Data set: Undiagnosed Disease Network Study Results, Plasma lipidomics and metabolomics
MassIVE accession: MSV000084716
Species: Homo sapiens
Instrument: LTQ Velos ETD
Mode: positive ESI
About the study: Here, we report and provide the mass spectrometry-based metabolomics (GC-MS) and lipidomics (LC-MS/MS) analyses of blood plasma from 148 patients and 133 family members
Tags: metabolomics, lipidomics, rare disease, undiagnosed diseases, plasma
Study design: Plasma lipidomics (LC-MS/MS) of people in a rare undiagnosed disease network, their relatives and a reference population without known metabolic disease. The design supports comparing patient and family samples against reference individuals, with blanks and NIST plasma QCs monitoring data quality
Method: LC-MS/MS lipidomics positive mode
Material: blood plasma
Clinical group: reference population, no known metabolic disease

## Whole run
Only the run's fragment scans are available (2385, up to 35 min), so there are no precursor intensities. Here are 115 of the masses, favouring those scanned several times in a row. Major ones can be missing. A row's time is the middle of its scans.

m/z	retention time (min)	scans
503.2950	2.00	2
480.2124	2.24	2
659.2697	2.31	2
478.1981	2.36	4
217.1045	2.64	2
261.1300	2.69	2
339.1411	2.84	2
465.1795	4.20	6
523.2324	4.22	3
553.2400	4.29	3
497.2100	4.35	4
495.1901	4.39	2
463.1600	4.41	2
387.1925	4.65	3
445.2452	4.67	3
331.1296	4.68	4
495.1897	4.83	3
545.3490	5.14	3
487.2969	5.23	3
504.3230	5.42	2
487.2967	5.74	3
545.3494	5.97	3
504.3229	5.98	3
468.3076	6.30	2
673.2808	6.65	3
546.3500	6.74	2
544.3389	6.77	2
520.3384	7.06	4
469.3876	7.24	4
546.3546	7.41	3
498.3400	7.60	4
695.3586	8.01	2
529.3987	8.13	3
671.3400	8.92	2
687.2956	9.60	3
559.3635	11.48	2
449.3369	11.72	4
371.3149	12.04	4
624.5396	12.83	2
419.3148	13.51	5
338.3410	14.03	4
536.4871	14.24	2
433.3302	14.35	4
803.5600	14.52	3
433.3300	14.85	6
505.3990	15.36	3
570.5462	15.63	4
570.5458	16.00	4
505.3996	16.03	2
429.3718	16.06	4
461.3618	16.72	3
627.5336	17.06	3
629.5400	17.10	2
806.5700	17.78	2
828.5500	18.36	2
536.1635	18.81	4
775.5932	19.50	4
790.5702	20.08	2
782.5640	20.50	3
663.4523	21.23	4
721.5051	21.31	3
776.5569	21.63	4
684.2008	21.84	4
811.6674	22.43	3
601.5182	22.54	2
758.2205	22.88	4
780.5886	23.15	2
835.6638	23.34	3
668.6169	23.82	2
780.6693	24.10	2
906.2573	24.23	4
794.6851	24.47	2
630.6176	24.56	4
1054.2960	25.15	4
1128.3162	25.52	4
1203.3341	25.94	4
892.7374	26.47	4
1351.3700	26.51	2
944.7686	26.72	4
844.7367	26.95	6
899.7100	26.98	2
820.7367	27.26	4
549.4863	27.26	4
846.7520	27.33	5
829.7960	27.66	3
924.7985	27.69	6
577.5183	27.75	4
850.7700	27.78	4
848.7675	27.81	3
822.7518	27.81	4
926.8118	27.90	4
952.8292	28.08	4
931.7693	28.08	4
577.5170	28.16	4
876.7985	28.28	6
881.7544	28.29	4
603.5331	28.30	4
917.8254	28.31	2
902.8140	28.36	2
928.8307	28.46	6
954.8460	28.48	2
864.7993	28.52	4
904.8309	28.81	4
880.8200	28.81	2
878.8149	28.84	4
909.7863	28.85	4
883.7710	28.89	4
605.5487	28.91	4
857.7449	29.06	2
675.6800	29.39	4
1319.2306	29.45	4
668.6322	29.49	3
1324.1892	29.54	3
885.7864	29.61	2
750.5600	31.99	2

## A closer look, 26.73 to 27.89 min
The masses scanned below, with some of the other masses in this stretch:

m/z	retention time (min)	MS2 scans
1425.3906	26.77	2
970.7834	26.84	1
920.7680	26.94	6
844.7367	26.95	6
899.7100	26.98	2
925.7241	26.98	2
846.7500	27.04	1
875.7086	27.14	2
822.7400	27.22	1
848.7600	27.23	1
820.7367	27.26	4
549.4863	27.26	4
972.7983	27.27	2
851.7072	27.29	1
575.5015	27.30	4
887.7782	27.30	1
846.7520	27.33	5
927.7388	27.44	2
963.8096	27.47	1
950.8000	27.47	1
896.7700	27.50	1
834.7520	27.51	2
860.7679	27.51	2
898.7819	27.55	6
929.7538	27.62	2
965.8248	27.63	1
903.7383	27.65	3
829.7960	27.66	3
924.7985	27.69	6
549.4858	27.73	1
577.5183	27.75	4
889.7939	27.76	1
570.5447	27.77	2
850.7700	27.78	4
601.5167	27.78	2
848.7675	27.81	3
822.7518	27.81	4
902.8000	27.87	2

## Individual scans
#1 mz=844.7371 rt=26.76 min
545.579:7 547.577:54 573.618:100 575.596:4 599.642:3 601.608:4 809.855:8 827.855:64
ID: Ion formula probably C53H98NO6+.

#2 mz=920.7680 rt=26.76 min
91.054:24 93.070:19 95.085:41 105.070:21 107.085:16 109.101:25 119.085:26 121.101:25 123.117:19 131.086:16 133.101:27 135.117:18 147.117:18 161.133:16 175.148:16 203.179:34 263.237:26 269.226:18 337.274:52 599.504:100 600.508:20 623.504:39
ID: Lipid: TG 56:8 (C59H98O6, [M+NH4]+). Only the total of carbons and double bonds is known.
Annotated peaks: 623.504 C41H67O4+ | 599.504 C39H67O4+ | 337.274 C21H37O3+ | 269.226 C20H29+ | 263.237 C18H31O+ | 203.179 C15H23+ | 175.148 C13H19+ | 161.133 C12H17+ | 147.117 C11H15+ | 135.117 C10H15+ | 133.101 C10H13+ | 131.086 C10H11+ | 123.117 C9H15+ | 121.101 C9H13+ | 119.085 C9H11+ | 109.101 C8H13+ | 107.085 C8H11+ | 105.070 C8H9+ | 95.085 C7H11+ | 93.070 C7H9+ | 91.054 C7H7+

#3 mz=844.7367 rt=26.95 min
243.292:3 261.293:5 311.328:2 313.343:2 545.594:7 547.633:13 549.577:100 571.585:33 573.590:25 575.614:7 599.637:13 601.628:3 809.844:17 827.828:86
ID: Ion formula probably C53H98NO6+.

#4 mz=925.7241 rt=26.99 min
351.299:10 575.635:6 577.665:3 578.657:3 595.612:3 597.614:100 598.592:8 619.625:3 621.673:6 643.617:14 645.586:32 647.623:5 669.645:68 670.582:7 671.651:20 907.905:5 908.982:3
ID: This mass peaks at the same time as that of scan 2, and together they fit one molecule, C59H98O6, as [M+NH4]+ there and [M+Na]+ here. So this ion is probably C59H98NaO6+.

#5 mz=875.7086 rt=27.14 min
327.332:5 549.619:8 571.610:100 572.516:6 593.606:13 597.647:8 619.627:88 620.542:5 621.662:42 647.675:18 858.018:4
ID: Ion formula C55H96NaO6+; adduct and structure open. A better scan would help confirm this.

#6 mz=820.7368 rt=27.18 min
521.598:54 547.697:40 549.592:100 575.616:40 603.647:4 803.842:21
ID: Ion formula probably C51H98NO6+. A better scan would help confirm this.

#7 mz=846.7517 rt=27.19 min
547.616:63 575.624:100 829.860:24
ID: Ion formula C53H100NO6+; adduct and structure open. A better scan would help confirm this.

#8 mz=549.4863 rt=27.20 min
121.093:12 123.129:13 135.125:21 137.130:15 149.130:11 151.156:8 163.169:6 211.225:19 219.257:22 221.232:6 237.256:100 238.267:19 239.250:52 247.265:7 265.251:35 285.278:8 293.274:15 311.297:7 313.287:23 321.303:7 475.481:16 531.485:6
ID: Ion formula probably C35H65O4+.

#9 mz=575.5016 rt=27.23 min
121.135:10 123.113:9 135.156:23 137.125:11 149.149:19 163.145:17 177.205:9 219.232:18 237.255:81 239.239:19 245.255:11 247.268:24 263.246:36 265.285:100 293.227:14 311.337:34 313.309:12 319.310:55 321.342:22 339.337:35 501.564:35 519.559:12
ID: Ion formula C37H67O4+; adduct and structure open. A better scan would help confirm this.

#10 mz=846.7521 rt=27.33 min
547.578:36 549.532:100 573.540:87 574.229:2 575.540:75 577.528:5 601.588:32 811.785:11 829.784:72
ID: Ion formula C53H100NO6+; adduct and structure open. A better scan would help confirm this.

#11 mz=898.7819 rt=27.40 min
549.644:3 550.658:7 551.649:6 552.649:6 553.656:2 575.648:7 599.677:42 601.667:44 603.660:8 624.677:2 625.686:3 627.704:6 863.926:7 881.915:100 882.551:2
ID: Ion formula C57H104NO6+; adduct and structure open. A better scan would help confirm this. Some main peaks are unassigned, so the spectrum may be mixed.

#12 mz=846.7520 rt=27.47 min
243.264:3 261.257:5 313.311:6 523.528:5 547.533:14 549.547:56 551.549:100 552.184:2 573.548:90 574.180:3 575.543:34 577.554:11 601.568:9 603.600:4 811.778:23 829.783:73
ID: Ion formula C53H100NO6+; adduct and structure open. A better scan would help confirm this.

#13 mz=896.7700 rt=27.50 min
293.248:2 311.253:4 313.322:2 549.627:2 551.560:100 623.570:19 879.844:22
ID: Ion formula C57H102NO6+; adduct and structure open. A better scan would help confirm this. (p = 0.96)

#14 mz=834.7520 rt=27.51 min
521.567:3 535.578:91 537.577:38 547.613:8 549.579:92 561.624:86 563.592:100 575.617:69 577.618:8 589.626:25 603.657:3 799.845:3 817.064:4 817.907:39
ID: Ion formula probably C52H100NO6+.

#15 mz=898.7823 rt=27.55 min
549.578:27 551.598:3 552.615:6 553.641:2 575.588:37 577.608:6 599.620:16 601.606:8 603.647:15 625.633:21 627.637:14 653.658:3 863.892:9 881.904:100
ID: Ion formula probably C57H104NO6+.

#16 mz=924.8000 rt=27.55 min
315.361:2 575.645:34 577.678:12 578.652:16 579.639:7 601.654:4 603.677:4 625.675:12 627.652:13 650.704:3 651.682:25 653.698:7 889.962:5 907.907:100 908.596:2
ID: Ion formula probably C59H106NO6+.

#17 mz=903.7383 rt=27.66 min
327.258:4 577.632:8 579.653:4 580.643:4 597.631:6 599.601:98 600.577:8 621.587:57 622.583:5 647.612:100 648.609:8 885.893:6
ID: Ion formula C57H100NaO6+; adduct and structure open. A better scan would help confirm this.

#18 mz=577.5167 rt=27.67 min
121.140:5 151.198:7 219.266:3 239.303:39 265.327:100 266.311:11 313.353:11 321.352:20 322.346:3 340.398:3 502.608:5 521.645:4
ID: Ion formula C37H69O4+; adduct and structure open. A better scan would help confirm this.

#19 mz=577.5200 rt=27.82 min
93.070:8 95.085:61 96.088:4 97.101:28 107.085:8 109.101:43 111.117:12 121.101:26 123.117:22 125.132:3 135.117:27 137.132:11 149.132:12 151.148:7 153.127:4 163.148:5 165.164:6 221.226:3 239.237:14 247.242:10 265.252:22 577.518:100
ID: Ion formula C37H69O4+; adduct and structure open. (p = 1.00). Likely class: Glycerolipids.
Annotated peaks: 577.518 precursor | 265.252 C18H33O+ | 247.242 C18H31+ | 239.237 C16H31O+ | 221.226 C16H29+ | 165.164 C12H21+ | 163.148 C12H19+ | 153.127 C10H17O+ | 151.148 C11H19+ | 149.132 C11H17+ | 137.132 C10H17+ | 135.117 C10H15+ | 125.132 C9H17+ | 123.117 C9H15+ | 121.101 C9H13+ | 111.117 C8H15+ | 109.101 C8H13+ | 107.085 C8H11+ | 97.101 C7H13+ | 95.085 C7H11+ | 93.070 C7H9+

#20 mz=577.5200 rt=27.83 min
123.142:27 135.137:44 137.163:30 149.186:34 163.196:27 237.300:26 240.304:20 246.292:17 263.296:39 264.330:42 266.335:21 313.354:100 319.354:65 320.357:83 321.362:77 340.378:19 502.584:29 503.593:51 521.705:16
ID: Ion formula C37H69O4+; adduct and structure open. A better scan would help confirm this.

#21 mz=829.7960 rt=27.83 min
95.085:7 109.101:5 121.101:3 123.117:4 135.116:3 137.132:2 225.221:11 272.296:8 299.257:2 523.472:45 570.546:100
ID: Small ions: 109.101 C8H13+, 95.085 C7H11+. No confident formula. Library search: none.

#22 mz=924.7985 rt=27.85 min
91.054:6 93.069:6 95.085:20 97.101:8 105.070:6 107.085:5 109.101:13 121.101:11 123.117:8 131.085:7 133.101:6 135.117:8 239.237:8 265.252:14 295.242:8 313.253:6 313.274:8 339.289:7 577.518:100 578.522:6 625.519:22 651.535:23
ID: [M+NH4]+ of TG 56:6, C59H102O6 (rule-based lipid annotation). Only the total of carbons and double bonds is known.
Annotated peaks: 651.535 C43H71O4+ | 625.519 C41H69O4+ | 577.518 C37H69O4+ | 339.289 C21H39O3+ | 313.274 C19H37O3+ | 313.253 C22H33O+ | 295.242 C22H31+ | 265.252 C18H33O+ | 239.237 C16H31O+ | 135.117 C10H15+ | 133.101 C10H13+ | 131.085 C10H11+ | 123.117 C9H15+ | 121.101 C9H13+ | 109.101 C8H13+ | 107.085 C8H11+ | 105.070 C8H9+ | 97.101 C7H13+ | 95.085 C7H11+ | 93.069 C7H9+ | 91.054 C7H7+

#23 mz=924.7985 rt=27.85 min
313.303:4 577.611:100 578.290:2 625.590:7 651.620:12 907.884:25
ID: Ion formula C59H106NO6+; adduct and structure open. A better scan would help confirm this.

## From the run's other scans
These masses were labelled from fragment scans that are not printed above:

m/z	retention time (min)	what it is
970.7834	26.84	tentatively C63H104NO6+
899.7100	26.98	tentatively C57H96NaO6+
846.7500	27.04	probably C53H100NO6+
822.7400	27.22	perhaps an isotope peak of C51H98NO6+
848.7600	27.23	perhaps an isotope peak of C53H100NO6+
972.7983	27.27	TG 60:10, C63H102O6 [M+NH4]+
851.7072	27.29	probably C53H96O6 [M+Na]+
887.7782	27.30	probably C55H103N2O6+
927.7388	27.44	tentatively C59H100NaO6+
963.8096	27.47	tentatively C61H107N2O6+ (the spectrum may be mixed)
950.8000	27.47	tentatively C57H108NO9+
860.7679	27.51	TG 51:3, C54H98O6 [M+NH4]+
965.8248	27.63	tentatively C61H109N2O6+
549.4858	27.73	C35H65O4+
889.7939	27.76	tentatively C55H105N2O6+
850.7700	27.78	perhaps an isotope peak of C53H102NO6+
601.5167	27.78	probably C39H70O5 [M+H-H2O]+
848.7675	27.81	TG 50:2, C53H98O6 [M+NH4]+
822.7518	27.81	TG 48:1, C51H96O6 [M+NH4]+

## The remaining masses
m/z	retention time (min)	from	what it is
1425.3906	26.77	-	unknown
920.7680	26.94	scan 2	TG 56:8, C59H98O6 [M+NH4]+
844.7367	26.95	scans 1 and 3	tentatively C53H98NO6+
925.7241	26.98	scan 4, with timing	probably [M+Na]+ of the molecule that gives 920.7680 (TG 56:8)
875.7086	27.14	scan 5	probably C55H96NaO6+
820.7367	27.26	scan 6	tentatively C51H98NO6+
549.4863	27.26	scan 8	tentatively C35H65O4+
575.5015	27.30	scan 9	probably C37H67O4+
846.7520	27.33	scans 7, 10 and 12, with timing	probably [M+NH4]+ of the molecule that gives 851.7072 (C53H96O6)
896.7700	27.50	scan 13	probably C57H102NO6+
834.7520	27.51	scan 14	tentatively C52H100NO6+
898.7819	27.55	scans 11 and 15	probably C57H104NO6+ (the spectrum may be mixed)
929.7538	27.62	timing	probably [M+Na]+ of the molecule that gives 924.7985 (TG 56:6)
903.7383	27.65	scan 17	probably C57H100NaO6+
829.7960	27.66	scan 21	unknown
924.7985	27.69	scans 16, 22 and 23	TG 56:6, C59H102O6 [M+NH4]+
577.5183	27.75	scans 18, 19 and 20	probably C37H69O4+
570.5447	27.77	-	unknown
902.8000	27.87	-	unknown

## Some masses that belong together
- At 26.94 min, 2 masses probably come from one molecule, TG 56:8 (C59H98O6): 920.7680 [M+NH4]+ and 925.7241 [M+Na]+.
- At 27.29 min, 2 masses probably come from one molecule, C53H96O6: 851.7072 [M+Na]+ and 846.7520 [M+NH4]+.
- At 27.69 min, 2 masses probably come from one molecule, TG 56:6 (C59H102O6): 924.7985 [M+NH4]+ and 929.7538 [M+Na]+.